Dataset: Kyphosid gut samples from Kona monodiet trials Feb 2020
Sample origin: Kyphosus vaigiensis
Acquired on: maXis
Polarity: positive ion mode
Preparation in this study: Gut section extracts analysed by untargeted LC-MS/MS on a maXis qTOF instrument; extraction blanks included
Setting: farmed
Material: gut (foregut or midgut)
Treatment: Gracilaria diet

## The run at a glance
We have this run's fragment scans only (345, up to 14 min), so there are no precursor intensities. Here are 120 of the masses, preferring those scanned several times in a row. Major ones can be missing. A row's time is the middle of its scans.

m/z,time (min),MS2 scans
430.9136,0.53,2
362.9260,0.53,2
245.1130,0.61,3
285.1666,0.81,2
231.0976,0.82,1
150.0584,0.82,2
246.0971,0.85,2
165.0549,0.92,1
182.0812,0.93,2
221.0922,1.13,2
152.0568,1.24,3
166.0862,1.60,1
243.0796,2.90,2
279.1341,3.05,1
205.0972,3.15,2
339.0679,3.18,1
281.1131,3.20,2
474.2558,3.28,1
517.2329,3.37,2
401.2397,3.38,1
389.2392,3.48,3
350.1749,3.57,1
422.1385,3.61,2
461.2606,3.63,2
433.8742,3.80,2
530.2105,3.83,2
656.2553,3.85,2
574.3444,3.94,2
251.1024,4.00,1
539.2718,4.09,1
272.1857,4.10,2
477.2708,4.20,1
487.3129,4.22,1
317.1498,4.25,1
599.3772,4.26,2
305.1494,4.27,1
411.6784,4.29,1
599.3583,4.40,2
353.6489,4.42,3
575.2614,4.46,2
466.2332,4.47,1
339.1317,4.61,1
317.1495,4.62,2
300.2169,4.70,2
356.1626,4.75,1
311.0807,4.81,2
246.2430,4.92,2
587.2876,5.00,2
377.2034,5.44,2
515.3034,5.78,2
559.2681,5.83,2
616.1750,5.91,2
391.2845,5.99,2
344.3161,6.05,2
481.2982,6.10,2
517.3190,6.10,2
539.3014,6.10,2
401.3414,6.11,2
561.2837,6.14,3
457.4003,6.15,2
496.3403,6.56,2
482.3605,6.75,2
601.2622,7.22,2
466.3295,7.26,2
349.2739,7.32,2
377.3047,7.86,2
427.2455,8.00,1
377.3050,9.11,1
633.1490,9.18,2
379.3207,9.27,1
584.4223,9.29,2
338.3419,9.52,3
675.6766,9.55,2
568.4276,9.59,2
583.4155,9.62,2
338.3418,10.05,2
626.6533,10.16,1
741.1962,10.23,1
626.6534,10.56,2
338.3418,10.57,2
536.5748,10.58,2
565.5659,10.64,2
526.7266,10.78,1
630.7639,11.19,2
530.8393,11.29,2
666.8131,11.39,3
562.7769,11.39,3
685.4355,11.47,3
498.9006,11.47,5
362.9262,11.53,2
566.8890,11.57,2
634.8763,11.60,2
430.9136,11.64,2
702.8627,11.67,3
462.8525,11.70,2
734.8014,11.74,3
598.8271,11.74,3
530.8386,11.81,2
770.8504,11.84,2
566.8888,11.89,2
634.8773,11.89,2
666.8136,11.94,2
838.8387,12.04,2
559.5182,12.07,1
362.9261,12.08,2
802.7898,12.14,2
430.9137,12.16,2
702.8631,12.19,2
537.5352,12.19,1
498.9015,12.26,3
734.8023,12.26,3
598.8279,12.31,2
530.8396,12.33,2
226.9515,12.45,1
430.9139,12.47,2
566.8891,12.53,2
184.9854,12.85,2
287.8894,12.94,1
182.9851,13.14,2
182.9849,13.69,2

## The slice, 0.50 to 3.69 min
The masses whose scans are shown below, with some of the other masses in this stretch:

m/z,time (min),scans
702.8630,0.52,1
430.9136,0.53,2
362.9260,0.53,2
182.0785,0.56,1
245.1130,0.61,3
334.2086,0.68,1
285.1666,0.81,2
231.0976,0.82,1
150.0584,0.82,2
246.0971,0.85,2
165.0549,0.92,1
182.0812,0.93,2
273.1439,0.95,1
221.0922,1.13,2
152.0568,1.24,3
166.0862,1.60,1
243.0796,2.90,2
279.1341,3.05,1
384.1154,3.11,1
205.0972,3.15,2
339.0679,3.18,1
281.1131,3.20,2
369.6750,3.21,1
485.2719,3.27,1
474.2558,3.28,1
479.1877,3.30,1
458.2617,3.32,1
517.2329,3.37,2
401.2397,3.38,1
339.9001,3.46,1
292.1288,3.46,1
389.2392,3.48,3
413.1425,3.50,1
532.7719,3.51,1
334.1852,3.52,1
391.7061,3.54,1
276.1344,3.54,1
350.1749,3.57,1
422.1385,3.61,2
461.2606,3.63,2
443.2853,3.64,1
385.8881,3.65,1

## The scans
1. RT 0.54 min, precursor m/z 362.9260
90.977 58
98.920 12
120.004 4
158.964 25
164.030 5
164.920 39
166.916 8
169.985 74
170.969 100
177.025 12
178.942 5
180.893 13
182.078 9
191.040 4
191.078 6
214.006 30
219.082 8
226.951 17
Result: Reads as salt cluster ion.

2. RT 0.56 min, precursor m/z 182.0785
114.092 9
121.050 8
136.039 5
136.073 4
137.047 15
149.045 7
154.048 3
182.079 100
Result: Mass differences fit C2H4 to 154.048, CH2O2 to 136.073. Likely formula C7H13NO3 ([M+Na]+, ion C7H13NNaO3+).

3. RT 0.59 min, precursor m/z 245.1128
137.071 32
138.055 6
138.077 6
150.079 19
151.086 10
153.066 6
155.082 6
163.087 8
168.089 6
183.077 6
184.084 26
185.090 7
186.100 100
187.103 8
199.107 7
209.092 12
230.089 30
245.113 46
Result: Mass differences fit 2 H2O to 209.092. Fragments: 199.107 C9H15N2O3+, 163.087 C9H11N2O+, 137.071 C7H9N2O+. Likely Palythine, COC1=C(NCC(=O)O)CC(O)(CO)CC1=N (C10H16N2O5, [M+H]+). Class: Carboxylic acids and derivatives.
Possible structures for C10H16N2O5 [M+H]+ (probability): 81% Palythine, COC1=C(NCC(=O)O)CC(O)(CO)CC1=N; 19% none of these

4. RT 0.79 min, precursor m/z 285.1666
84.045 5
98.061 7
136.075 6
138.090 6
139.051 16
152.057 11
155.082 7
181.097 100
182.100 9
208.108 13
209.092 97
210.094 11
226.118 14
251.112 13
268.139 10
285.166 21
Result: Ion formula probably C11H21N6O3+.
Possible structures for C11H20N6O3 [M+H]+ (probability): 17% N=C(N)NCCCC1NC(=O)C(CCC(N)=O)NC1=O (in silico); 83% none of these

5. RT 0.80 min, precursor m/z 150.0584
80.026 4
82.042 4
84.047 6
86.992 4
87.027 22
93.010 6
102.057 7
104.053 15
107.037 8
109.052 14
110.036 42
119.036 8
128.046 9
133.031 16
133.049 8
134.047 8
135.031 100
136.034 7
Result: Mass differences fit NH3 to 133.031, CH2O2 to 104.053. Peaks explained: 133.031 C5H9O2S+, 104.053 C4H10NS+, 87.027 C4H7S+. Composition C5H12NO2S+; not identified further. Much of the strong signal is not assigned to this ion.

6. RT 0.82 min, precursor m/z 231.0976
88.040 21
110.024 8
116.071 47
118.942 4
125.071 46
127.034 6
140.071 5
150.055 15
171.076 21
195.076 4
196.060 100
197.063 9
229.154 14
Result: Mass differences fit H2O + NH3 to 196.060, C2H4O2 to 171.076. Composition C9H15N2O5+; not identified further. Class: Carboxylic acids and derivatives. A better scan would help confirm this.

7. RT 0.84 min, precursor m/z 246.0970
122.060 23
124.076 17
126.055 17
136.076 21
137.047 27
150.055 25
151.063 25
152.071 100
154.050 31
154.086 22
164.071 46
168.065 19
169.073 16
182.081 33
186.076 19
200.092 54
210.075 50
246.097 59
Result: Mass differences fit 2 H2O to 210.075, CH2O2 to 200.092, C2H4O2 to 186.076, CH2O2 + H2O to 182.081. [M+H]+ of C10H15NO6; best candidate, uncertain: Mycosporine glycine, COC1=C(NCC(=O)O)CC(O)(CO)CC1=O. Class: Carboxylic acids and derivatives.
Possible structures for C10H15NO6 [M+H]+ (probability): 56% Mycosporine glycine, COC1=C(NCC(=O)O)CC(O)(CO)CC1=O; 44% none of these

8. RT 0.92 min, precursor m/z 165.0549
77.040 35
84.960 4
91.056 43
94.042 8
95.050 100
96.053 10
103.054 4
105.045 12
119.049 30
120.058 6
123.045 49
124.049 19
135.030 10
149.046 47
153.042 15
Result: Mass differences fit C2H2O to 123.045, CH2O2 to 119.049, C2H2O3 to 91.056. Ion formula probably C9H9O3+.

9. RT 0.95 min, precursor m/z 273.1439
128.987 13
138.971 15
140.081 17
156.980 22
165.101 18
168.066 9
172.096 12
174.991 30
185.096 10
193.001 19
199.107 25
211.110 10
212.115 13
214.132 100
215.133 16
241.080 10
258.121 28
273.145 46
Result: [M+H]+ of C12H20N2O5; best candidate, uncertain: CCNC1=C(OC)C(=NCC(=O)O)CC(O)(CO)C1.

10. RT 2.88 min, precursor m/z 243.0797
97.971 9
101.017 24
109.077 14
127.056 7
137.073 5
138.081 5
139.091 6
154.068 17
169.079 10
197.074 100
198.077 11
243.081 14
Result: Mass differences fit CH2O2 to 197.074. By mass alone: 109.077 C6H9N2+. Formula candidates: C10H15N2O3S+ 0.47. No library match.

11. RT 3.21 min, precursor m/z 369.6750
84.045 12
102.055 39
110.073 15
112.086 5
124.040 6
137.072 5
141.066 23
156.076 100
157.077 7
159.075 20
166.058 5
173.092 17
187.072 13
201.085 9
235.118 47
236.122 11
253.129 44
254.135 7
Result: By mass alone: 141.066 C6H9N2O2+, 124.040 C6H6NO2+, 102.055 C4H8NO2+, 84.045 C4H6NO+. No confident formula. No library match.

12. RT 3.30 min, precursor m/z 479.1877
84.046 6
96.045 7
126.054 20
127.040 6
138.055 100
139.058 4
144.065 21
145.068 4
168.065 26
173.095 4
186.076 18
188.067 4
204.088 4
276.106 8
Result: By mass alone: 138.055 C7H8NO2+, 96.045 C5H6NO+. No confident formula. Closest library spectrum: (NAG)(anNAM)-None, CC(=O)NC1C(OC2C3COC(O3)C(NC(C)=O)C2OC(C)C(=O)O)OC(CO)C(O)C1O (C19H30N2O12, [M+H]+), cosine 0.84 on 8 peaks; too weak to name it.

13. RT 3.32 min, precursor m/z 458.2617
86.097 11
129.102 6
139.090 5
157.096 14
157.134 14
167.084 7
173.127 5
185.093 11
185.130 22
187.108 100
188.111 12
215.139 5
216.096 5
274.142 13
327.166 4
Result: Assigned ions: 215.139 C10H19N2O3+, 187.108 C8H15N2O3+, 185.093 C8H13N2O3+, 157.134 C8H17N2O+, 129.102 C6H13N2O+, 86.097 C5H12N+. [M+H]+ of C20H35N5O7; a weak lead is CC(C)CC(NC(=O)C(C)NC(=O)C1CCCN1C(=O)C(N)CO)C(=O)NC(C)C(=O)O or something close to it. Class: Polypeptides.

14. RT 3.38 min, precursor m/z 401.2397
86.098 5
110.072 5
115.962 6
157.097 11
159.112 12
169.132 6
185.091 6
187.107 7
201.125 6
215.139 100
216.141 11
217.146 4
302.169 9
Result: Ion formula probably C18H33N4O6+. A better scan would help confirm this.

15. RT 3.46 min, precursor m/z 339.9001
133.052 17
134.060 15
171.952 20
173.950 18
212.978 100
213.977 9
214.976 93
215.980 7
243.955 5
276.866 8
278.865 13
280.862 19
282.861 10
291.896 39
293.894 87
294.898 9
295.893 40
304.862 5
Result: Reads as inorganic or metal-containing ion.

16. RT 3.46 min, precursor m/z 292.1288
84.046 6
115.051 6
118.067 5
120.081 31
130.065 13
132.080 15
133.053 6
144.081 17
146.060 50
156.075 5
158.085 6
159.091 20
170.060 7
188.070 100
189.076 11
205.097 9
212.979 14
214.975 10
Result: Assigned ions: 146.060 C9H8NO+, 120.081 C8H10N+. Composition C14H18N3O4+; not identified further.

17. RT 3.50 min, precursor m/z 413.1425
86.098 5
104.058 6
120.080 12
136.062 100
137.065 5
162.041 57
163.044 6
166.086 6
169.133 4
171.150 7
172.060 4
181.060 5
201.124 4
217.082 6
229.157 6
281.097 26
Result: Likely N6-Threonylcarbamoyladenosine, CC(O)C(NC(=O)Nc1ncnc2c1ncn2C1OC(CO)C(O)C1O)C(=O)O (C15H20N6O8, [M+H]+). Class: Purine nucleosides.
Possible structures for C15H20N6O8 [M+H]+ (probability): 72% N6-Threonylcarbamoyladenosine, CC(O)C(NC(=O)Nc1ncnc2c1ncn2C1OC(CO)C(O)C1O)C(=O)O; 28% none of these

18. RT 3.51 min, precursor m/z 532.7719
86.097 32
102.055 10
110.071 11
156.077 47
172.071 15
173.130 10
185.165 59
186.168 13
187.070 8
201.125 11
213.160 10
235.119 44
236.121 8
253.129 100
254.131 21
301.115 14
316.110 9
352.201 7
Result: By mass alone: 102.055 C4H8NO2+, 86.097 C5H12N+. No confident formula. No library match.

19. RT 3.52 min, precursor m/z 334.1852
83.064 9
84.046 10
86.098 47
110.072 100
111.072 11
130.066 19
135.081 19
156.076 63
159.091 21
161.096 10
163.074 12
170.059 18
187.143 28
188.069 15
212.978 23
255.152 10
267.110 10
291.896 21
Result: By mass alone: 135.081 C9H11O+, 130.066 C9H8N+, 110.072 C5H8N3+. No confident formula. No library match.

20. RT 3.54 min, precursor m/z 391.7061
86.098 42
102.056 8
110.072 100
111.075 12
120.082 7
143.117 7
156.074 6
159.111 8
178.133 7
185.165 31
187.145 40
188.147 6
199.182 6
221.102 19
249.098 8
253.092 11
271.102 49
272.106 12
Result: By mass alone: 110.072 C5H8N3+. No confident formula. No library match.

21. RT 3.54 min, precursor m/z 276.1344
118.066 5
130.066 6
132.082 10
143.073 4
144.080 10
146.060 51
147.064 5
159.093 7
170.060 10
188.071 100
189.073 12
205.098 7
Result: Fragments: 188.071 C11H10NO2+, 170.060 C11H8NO+, 146.060 C9H8NO+, 144.080 C10H10N+. Likely Alanyl-tryptophan, CC(N)C(=O)NC(Cc1c[nH]c2ccccc12)C(=O)O or a close isomer (C14H17N3O3, [M+H]+). Class: Carboxylic acids and derivatives.

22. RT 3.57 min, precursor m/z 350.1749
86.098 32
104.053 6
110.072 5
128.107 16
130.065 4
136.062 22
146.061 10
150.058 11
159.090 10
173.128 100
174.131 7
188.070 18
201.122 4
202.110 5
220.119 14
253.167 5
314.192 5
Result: [M+H]+ of C14H27N3O5S; a weak lead is Ile-Ser-Met, CCC(C)C(N)C(=O)NC(CO)C(=O)NC(CCSC)C(=O)O or something close to it. Class: Carboxylic acids and derivatives. A better scan would help confirm this.

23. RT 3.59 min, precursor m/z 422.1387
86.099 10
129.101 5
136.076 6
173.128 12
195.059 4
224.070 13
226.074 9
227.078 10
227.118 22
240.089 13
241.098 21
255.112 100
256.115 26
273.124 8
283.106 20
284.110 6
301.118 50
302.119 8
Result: Peaks explained: 241.098 C14H13N2O2+, 227.118 C14H15N2O+. Likely formula C19H23N3O6S ([M+H]+, ion C19H24N3O6S+).

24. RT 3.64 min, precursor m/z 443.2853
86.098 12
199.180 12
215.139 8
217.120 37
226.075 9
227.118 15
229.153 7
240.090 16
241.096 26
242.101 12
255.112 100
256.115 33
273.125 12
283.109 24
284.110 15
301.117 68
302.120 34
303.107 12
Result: Ion formula probably C21H39N4O6+. A better scan would help confirm this.

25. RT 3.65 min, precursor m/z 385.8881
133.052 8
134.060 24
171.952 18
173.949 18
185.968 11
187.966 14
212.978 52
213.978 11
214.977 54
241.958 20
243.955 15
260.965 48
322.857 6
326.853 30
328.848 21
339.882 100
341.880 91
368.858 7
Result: Reads as inorganic or metal-containing ion.

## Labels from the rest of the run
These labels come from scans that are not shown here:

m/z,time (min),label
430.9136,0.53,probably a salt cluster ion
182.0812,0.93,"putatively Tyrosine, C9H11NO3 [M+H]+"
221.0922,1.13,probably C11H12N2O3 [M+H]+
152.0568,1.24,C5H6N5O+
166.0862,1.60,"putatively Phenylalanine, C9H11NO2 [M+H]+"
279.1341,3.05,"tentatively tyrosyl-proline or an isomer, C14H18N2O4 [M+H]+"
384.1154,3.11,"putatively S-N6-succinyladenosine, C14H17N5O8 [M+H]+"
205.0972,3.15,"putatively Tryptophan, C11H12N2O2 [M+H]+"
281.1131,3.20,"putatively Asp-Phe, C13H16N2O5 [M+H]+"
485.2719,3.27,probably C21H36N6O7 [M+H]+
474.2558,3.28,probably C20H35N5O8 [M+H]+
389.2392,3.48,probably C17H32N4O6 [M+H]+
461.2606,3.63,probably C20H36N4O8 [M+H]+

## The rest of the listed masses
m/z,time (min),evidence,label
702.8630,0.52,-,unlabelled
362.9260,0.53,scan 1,probably a salt cluster ion
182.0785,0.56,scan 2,probably C7H13NO3 [M+Na]+
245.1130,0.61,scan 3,"likely Palythine, C10H16N2O5 [M+H]+"
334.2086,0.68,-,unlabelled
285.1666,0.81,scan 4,tentatively C11H21N6O3+
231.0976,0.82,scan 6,probably C9H15N2O5+
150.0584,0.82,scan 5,probably C5H12NO2S+ (the spectrum may be mixed)
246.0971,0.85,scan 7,"tentatively Mycosporine glycine, C10H15NO6 [M+H]+"
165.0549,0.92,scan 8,tentatively C9H9O3+
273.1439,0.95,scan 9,"tentatively CCNC1=C(OC)C(=NCC(=O)O)CC(O)(CO)C1, C12H20N2O5 [M+H]+"
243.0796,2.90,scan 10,unlabelled
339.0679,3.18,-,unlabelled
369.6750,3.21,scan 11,unlabelled
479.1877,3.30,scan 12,unlabelled
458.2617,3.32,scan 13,"tentatively CC(C)CC(NC(=O)C(C)NC(=O)C1CCCN1C(=O)C(N)CO)C(=O)NC(C)C(=O)O or an isomer, C20H35N5O7 [M+H]+"
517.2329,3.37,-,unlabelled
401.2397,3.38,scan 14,tentatively C18H33N4O6+
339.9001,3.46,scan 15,probably an inorganic or metal-containing ion
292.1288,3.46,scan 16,probably C14H18N3O4+
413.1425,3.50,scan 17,"likely N6-Threonylcarbamoyladenosine, C15H20N6O8 [M+H]+"
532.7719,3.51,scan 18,unlabelled
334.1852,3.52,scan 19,unlabelled
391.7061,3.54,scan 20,unlabelled
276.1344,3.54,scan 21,"likely Alanyl-tryptophan or an isomer, C14H17N3O3 [M+H]+"
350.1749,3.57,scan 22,"tentatively Ile-Ser-Met or an isomer, C14H27N3O5S [M+H]+"
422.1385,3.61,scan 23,probably C19H23N3O6S [M+H]+
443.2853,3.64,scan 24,tentatively C21H39N4O6+
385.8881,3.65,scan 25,probably an inorganic or metal-containing ion